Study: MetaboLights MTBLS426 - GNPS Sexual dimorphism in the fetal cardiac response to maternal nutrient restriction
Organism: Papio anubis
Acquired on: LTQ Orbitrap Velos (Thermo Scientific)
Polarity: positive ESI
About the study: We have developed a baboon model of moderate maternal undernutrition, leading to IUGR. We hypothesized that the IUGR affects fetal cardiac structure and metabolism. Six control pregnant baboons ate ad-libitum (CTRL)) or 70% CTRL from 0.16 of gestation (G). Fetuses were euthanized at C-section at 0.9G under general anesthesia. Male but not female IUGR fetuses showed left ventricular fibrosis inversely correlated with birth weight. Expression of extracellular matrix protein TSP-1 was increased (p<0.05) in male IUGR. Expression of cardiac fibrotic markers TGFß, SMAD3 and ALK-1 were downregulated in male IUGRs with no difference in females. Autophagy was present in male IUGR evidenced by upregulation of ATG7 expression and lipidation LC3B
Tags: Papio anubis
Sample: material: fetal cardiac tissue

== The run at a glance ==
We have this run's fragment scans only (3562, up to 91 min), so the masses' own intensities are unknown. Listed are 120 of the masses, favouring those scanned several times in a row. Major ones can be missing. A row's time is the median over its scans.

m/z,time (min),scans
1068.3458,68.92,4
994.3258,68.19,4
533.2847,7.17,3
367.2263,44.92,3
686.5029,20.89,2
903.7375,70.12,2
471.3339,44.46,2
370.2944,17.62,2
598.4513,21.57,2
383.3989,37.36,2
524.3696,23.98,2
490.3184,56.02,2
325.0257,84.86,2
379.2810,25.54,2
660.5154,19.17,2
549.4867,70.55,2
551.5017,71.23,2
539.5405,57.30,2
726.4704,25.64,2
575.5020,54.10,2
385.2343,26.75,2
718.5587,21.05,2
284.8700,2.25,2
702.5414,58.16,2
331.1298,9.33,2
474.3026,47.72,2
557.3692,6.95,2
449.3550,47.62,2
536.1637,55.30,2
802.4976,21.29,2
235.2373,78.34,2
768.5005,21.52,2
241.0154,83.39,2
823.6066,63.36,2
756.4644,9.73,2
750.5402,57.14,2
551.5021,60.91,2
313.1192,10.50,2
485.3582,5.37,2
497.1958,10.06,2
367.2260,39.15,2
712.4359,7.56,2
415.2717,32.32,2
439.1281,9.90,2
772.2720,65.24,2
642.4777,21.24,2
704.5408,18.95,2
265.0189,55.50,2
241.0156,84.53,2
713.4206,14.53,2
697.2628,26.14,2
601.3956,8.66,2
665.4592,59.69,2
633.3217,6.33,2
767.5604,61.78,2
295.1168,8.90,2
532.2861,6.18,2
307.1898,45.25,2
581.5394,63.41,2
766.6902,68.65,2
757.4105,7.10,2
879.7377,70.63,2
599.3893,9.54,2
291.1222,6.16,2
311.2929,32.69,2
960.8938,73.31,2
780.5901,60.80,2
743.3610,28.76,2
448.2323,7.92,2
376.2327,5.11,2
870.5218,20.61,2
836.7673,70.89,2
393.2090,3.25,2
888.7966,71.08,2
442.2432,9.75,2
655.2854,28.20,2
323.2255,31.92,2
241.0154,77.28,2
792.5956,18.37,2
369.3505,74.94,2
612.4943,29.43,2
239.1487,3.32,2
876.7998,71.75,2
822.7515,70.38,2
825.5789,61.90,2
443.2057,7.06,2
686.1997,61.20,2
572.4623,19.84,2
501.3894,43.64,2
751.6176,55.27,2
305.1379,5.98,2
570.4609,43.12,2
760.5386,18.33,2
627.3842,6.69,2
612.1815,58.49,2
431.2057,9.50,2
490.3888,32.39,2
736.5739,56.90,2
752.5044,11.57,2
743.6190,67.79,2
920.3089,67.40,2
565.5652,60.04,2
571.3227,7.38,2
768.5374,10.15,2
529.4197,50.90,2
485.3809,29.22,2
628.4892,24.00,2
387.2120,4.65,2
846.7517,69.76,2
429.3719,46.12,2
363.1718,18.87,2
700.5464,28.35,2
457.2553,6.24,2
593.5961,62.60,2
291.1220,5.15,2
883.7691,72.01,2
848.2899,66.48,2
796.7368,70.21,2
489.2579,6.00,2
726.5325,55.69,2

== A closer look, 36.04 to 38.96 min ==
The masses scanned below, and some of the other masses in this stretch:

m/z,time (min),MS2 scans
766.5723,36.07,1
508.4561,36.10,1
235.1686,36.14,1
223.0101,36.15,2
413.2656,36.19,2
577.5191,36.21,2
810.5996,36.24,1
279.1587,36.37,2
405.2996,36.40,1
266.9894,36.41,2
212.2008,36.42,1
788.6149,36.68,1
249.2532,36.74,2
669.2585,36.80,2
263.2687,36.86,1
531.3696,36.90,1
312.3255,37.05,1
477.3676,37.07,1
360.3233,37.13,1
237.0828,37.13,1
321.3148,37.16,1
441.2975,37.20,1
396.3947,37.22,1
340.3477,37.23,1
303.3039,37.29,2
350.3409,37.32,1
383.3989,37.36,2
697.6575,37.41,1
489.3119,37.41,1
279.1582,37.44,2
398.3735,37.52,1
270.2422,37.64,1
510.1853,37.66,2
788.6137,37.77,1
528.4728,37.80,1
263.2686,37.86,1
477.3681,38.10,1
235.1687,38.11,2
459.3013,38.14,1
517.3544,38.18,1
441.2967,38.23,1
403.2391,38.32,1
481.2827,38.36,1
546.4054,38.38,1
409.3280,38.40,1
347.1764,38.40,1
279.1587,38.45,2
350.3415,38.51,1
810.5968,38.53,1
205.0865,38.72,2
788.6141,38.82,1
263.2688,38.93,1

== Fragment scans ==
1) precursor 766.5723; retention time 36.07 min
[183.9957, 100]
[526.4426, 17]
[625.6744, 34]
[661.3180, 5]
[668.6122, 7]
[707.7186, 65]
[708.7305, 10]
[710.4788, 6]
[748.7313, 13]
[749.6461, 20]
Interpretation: Tentative composition C44H81NO7P+. Much of the strong signal is not assigned to this ion.

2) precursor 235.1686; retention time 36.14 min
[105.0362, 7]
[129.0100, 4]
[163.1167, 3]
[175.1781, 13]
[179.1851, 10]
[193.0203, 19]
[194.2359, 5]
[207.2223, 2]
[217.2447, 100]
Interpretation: Tentative composition C15H23O2+. Much of the strong signal is not assigned to this ion.

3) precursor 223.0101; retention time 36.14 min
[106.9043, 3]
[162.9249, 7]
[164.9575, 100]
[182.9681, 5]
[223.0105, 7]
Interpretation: Reads as inorganic or metal-containing ion.

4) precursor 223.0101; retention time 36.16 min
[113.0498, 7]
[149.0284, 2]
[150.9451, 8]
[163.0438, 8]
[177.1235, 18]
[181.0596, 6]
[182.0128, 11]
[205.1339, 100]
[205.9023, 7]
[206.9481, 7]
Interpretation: Reads as inorganic or metal-containing ion. This scan alone may not settle the call.

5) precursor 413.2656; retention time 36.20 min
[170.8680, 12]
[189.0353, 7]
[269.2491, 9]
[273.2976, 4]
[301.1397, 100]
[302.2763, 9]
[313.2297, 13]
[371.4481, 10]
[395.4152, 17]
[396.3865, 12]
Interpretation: Tentative composition C24H38NaO4+.
Assigned peaks:
  301.1397 C16H22NaO4+ (loss of C8H16)
Possible structures for C24H38O4 [M+Na]+ (probability):
  Diisooctyl phthalate, CC(C)CCCCCOC(=O)c1ccccc1C(=O)OCCCCCC(C)C (0.07)
  Dioctyl Phthalate, CCCCCCCCOC(=O)c1ccccc1C(=O)OCCCCCCCC (0.05)
  none of these (0.88)

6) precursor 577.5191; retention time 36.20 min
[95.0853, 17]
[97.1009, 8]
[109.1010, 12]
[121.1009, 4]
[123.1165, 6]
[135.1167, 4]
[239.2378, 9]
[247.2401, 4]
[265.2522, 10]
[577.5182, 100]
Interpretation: Ion C37H69O4+, likely [M+H-H2O]+ of C37H70O5; structure open. Class: Glycerolipids.
Assigned peaks:
  577.5182 C37H69O4+ (precursor)
  265.2522 C18H33O+
  239.2378 C16H31O+
  135.1167 C10H15+
  123.1165 C9H15+
  121.1009 C9H13+
  109.1010 C8H13+
  97.1009 C7H13+
  95.0853 C7H11+

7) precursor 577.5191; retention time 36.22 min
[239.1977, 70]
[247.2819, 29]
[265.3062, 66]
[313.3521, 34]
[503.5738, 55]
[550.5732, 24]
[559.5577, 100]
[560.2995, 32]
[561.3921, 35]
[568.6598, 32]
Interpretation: The ion is C37H69O4+. This scan alone may not settle the call. Much of the strong signal is not assigned to this ion.

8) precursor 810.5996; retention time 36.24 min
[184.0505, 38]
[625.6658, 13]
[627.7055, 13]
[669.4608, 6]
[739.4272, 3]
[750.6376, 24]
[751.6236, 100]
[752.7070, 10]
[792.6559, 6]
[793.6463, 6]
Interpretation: Tentative composition C46H85NO8P+. Much of the strong signal is not assigned to this ion.

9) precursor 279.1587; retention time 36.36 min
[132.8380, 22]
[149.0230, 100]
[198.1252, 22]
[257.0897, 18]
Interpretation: Ion C16H23O4+, likely [M+H]+ of C16H22O4; structure open. Class: Benzene and substituted derivatives.
Assigned peaks:
  149.0230 C8H5O3+ (loss of C8H18O)
Possible structures for C16H22O4 [M+H]+ (probability):
  Octyl hydrogen phthalate, CCCCCCCCOC(=O)c1ccccc1C(=O)O (0.28)
  Diisobutyl phthalate, CC(C)COC(=O)c1ccccc1C(=O)OCC(C)C (0.06)
  Dibutyl phthalate, CCCCOC(=O)c1ccccc1C(=O)OCCCC (0.06)
  none of these (0.60)

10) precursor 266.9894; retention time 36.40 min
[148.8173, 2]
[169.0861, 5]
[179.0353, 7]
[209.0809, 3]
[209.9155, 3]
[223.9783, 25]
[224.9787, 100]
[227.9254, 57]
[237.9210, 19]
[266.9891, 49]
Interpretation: Reads as inorganic or metal-containing ion.

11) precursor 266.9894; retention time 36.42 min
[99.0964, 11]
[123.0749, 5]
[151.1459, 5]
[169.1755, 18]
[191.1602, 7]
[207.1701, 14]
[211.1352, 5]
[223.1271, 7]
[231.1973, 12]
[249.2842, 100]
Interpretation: Reads as inorganic or metal-containing ion. This scan alone may not settle the call.

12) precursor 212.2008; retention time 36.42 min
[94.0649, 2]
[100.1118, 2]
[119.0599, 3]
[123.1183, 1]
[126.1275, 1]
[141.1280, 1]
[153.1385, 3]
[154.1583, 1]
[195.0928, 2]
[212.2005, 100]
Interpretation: Tentative composition C13H26NO+. The call may need more than this one scan.

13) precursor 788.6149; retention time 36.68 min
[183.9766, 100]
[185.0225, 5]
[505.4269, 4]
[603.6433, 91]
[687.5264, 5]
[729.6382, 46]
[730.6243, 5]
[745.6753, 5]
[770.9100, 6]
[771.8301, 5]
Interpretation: Tentative composition C44H87NO8P+.
Assigned peaks:
  603.6433 C42H83O+ (loss of C2H4NO7P)

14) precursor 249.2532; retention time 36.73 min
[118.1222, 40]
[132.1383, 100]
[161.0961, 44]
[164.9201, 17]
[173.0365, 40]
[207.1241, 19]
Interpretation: Fragments with one fitting formula: 132.1383 C7H18NO+, 118.1222 C6H16NO+. No formula scored well. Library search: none.

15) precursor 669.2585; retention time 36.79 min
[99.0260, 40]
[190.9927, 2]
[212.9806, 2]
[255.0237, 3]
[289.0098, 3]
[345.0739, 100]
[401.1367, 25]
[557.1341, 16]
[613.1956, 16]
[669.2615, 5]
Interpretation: Level 4: C36H39F3N2O5S | [M+H]+.
Assigned peaks:
  669.2615 C36H40F3N2O5S+ (precursor)
  613.1956 C32H32F3N2O5S+ (loss of C4H8)
  557.1341 C28H24F3N2O5S+ (loss of C8H16)

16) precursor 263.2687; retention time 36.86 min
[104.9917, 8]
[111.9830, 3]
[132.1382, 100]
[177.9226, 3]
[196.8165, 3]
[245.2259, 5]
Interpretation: Tentative composition C14H35N2O2+.
Assigned peaks:
  132.1382 C7H18NO+ (loss of C7H17NO)

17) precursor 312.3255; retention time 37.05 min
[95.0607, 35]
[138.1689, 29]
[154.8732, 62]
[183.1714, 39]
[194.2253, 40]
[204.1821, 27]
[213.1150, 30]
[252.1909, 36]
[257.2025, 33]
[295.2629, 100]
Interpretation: Tentative composition C20H42NO+. Much of the strong signal is not assigned to this ion.

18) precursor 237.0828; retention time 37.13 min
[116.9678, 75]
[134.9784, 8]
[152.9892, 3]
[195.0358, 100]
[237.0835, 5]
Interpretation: Reads as inorganic or metal-containing ion.

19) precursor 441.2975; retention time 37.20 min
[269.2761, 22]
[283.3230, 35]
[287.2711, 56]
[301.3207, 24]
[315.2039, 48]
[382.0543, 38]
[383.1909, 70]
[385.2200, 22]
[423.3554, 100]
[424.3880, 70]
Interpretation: Tentative composition C26H42NaO4+. Another ion of the same compound would help confirm this. Much of the strong signal is not assigned to this ion.

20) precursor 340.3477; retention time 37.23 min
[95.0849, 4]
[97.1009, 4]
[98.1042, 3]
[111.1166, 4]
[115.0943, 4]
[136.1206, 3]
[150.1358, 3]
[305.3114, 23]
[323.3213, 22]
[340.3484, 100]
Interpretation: Neutral losses: NH3 to 323.3213, H2O + NH3 to 305.3114. Fragments with one fitting formula: 111.1166 C8H15+, 97.1009 C7H13+, 95.0849 C7H11+. No formula scored well. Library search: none.

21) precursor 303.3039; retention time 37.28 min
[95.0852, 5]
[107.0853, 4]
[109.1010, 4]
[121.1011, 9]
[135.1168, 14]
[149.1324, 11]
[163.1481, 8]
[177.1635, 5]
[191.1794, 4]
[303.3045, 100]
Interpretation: The ion is C22H39+.
Assigned peaks:
  303.3045 C22H39+ (precursor)
  191.1794 C14H23+ (loss of C8H16)
  177.1635 C13H21+ (loss of C9H18)
  163.1481 C12H19+ (loss of C10H20)
  149.1324 C11H17+ (loss of C11H22)
  135.1168 C10H15+ (loss of C12H24)
  121.1011 C9H13+ (loss of C13H26)
  109.1010 C8H13+ (loss of C14H26)
  107.0853 C8H11+ (loss of C14H28)
  95.0852 C7H11+

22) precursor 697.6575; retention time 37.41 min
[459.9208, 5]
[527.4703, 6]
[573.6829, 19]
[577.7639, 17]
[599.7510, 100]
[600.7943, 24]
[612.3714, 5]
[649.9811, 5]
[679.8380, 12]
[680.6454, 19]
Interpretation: Reads as inorganic or metal-containing ion.

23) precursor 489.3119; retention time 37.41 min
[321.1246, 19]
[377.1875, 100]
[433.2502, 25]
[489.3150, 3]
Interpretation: Ion C29H46O4P+, likely [M+H]+ of C29H45O4P; structure open.
Assigned peaks:
  489.3150 C29H46O4P+ (precursor)
  433.2502 C25H38O4P+ (loss of C4H8)
  377.1875 C21H30O4P+ (loss of C8H16)
  321.1246 C17H22O4P+ (loss of C12H24)
Possible structures for C29H45O4P [M+H]+ (probability):
  bis(2,4-ditert-butylphenyl) methyl phosphate, COP(=O)(Oc1ccc(C(C)(C)C)cc1C(C)(C)C)Oc1ccc(C(C)(C)C)cc1C(C)(C)C (0.20)
  none of these (0.80)

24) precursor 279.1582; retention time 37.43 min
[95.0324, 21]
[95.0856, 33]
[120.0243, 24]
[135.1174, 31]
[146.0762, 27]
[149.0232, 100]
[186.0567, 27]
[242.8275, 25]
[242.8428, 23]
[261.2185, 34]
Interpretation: Ion C16H23O4+, likely [M+H]+ of C16H22O4; structure open.

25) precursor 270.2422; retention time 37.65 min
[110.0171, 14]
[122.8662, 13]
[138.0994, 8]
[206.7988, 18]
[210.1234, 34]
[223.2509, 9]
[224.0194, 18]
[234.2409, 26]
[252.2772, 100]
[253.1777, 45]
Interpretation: The ion is C16H32NO2+. Much of the strong signal is not assigned to this ion.

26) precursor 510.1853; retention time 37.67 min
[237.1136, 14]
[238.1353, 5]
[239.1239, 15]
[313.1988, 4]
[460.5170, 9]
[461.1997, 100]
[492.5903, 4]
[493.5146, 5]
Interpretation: Tentative formulas, best first: C22H34NNaO9P+ 0.14. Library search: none.

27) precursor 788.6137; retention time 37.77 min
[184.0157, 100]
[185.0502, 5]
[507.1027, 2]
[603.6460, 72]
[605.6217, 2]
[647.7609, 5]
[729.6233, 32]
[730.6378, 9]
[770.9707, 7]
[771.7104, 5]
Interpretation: Ion C44H87NO8P+, likely [M+H]+ of C44H86NO8P; structure open. Class: Glycerophospholipids.
Assigned peaks:
  603.6460 C42H83O+ (loss of C2H4NO7P)
  184.0157 C7H7NO3P+

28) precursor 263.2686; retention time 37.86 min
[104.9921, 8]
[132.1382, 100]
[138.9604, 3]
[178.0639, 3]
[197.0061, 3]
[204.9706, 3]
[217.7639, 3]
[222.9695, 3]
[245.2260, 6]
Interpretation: Tentative composition C14H35N2O2+.
Assigned peaks:
  132.1382 C7H18NO+ (loss of C7H17NO)

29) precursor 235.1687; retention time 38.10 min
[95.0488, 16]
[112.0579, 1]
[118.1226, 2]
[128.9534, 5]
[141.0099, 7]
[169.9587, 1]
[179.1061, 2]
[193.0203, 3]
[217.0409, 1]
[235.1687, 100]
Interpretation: Tentative composition C15H23O2+.
Assigned peaks:
  235.1687 C15H23O2+ (precursor)
  179.1061 C11H15O2+ (loss of C4H8)
  95.0488 C6H7O+ (loss of C9H16O)
Possible structures for C15H22O2 [M+H]+ (probability):
  3,5-Di-tert-butylsalicylaldehyde, CC(C)(C)c1cc(C=O)c(O)c(C(C)(C)C)c1 (0.27)
  none of these (0.73)

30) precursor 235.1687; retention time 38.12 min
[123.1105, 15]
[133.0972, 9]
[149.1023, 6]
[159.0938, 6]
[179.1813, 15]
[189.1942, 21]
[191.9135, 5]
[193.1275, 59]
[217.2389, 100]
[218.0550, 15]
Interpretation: Tentative composition C15H23O2+. This scan alone may not settle the call. Much of the strong signal is not assigned to this ion.

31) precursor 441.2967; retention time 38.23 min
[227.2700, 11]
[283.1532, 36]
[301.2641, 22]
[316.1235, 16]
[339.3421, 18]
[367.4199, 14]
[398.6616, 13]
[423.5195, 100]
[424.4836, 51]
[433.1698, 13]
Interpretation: Tentative composition C26H42NaO4+. Another ion of the same compound would help confirm this.

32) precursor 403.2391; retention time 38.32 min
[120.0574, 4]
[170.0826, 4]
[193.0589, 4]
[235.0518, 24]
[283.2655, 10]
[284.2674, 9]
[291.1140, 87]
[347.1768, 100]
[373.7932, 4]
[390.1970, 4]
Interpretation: Ion C24H36O3P+, likely [M+H]+ of C24H35O3P; structure open.
Assigned peaks:
  347.1768 C20H28O3P+ (loss of C4H8)
  291.1140 C16H20O3P+ (loss of C8H16)
  235.0518 C12H12O3P+ (loss of C12H24)
Possible structures for C24H35O3P [M+H]+ (probability):
  CC(C)(C)c1ccc(OP(O)Oc2ccc(C(C)(C)C)cc2C(C)(C)C)cc1 (0.12)
  CC(C)(C)c1ccc(OP(O)Oc2ccccc2C(C)(C)C)c(C(C)(C)C)c1 (0.09)
  CCCCOP(Oc1ccc(C(C)(C)C)cc1)Oc1ccc(C(C)(C)C)cc1 (in silico) (0.04)
  none of these (0.75)

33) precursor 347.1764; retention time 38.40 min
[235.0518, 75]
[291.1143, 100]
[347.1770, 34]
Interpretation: Ion C20H28O3P+, likely [M+H]+ of C20H27O3P; structure open.
Assigned peaks:
  347.1770 C20H28O3P+ (precursor)
  291.1143 C16H20O3P+ (loss of C4H8)
  235.0518 C12H12O3P+ (loss of C8H16)
Possible structures for C20H27O3P [M+H]+ (probability):
  CC(C)(C)c1ccc(O[PH](=O)Oc2ccc(C(C)(C)C)cc2)cc1 (in silico) (0.11)
  bis(4-butan-2-ylphenyl) hydrogen phosphite, CCC(C)c1ccc(OP(O)Oc2ccc(C(C)CC)cc2)cc1 (0.06)
  bis(3-tert-butylphenyl) hydrogen phosphite, CC(C)(C)c1cccc(OP(O)Oc2cccc(C(C)(C)C)c2)c1 (0.04)
  CC(C)(C)c1ccccc1O[PH](=O)Oc1ccccc1C(C)(C)C (in silico) (0.03)
  (4-tert-butylphenoxy)-(4-tert-butylphenyl)phosphinic acid, CC(C)(C)c1ccc(OP(=O)(O)c2ccc(C(C)(C)C)cc2)cc1 (0.03)
  none of these (0.73)

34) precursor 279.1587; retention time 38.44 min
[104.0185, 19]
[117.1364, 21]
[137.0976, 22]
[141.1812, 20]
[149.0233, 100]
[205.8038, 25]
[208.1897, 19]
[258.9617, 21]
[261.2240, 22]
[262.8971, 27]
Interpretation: Ion C16H23O4+, likely [M+H]+ of C16H22O4; structure open.

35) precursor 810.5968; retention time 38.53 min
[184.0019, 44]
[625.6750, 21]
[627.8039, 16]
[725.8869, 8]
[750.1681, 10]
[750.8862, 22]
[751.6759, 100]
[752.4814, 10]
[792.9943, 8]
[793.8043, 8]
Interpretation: Tentative composition C46H85NO8P+. Much of the strong signal is not assigned to this ion.

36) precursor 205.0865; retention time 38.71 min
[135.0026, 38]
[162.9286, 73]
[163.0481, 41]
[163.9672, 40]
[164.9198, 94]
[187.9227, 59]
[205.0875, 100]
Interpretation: Reads as inorganic or metal-containing ion.

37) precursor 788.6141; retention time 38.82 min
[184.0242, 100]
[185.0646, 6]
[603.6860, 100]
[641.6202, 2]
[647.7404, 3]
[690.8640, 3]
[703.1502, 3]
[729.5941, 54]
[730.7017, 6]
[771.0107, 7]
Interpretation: Tentatively the lipid PC 36:1 (C44H86NO8P, [M+H]+).

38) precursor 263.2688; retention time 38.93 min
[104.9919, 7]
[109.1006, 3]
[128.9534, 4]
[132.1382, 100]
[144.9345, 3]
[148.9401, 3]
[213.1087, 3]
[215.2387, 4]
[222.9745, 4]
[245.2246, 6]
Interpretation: Tentative composition C14H35N2O2+.
Assigned peaks:
  132.1382 C7H18NO+ (loss of C7H17NO)

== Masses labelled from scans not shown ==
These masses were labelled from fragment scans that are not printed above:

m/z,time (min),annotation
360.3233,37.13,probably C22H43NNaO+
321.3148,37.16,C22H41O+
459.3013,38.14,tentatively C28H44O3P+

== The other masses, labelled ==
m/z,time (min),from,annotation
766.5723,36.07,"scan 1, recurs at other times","tentatively C44H81NO7P+ (the spectrum may be mixed) (perhaps background, or a peak's tail)"
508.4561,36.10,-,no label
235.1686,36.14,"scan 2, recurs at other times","tentatively C15H23O2+ (the spectrum may be mixed) (perhaps background, or a peak's tail)"
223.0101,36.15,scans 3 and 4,probably an inorganic or metal-containing ion
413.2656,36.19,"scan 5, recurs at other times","tentatively C24H38NaO4+ (perhaps background, or a peak's tail)"
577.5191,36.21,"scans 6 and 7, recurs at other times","probably C37H70O5 [M+H-H2O]+ (perhaps background, or a peak's tail)"
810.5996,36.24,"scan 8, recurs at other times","tentatively C46H85NO8P+ (the spectrum may be mixed) (perhaps background, or a peak's tail)"
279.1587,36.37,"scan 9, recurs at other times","probably C16H22O4 [M+H]+ (perhaps background, or a peak's tail)"
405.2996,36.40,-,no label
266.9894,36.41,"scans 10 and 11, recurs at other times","probably an inorganic or metal-containing ion (perhaps background, or a peak's tail)"
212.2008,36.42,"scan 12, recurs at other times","tentatively C13H26NO+ (perhaps background, or a peak's tail)"
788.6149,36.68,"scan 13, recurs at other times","tentatively C44H87NO8P+ (perhaps background, or a peak's tail)"
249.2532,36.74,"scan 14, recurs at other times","no label (perhaps background, or a peak's tail)"
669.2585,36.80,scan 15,probably C36H39F3N2O5S [M+H]+
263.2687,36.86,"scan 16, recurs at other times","tentatively C14H35N2O2+ (perhaps background, or a peak's tail)"
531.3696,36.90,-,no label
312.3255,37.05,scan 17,tentatively C20H42NO+ (the spectrum may be mixed)
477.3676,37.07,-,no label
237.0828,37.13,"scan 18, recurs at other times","probably an inorganic or metal-containing ion (perhaps background, or a peak's tail)"
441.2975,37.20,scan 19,tentatively C26H42NaO4+ (the spectrum may be mixed)
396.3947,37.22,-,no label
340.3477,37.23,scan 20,no label
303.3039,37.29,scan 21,C22H39+
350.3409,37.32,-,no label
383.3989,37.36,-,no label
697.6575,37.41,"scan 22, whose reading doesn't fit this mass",no label
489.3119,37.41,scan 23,probably C29H45O4P [M+H]+
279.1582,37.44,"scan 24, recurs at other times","probably C16H22O4 [M+H]+ (perhaps background, or a peak's tail)"
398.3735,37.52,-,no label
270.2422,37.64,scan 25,probably C16H32NO2+ (the spectrum may be mixed)
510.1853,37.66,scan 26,no label
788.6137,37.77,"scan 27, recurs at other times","probably C44H86NO8P [M+H]+ (perhaps background, or a peak's tail)"
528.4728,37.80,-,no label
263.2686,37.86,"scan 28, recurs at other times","tentatively C14H35N2O2+ (perhaps background, or a peak's tail)"
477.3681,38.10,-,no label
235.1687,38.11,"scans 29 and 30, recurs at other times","tentatively C15H23O2+ (perhaps background, or a peak's tail)"
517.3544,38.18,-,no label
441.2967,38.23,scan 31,tentatively C26H42NaO4+
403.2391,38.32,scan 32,probably C24H35O3P [M+H]+
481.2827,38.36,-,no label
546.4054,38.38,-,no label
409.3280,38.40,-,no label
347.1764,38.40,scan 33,probably C20H27O3P [M+H]+
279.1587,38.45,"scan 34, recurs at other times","probably C16H22O4 [M+H]+ (perhaps background, or a peak's tail)"
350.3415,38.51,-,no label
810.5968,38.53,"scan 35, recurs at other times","tentatively C46H85NO8P+ (the spectrum may be mixed) (perhaps background, or a peak's tail)"
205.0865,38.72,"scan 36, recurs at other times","probably an inorganic or metal-containing ion (perhaps background, or a peak's tail)"
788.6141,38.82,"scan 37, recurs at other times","tentatively PC 36:1, C44H86NO8P [M+H]+ (perhaps background, or a peak's tail)"
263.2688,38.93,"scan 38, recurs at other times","tentatively C14H35N2O2+ (perhaps background, or a peak's tail)"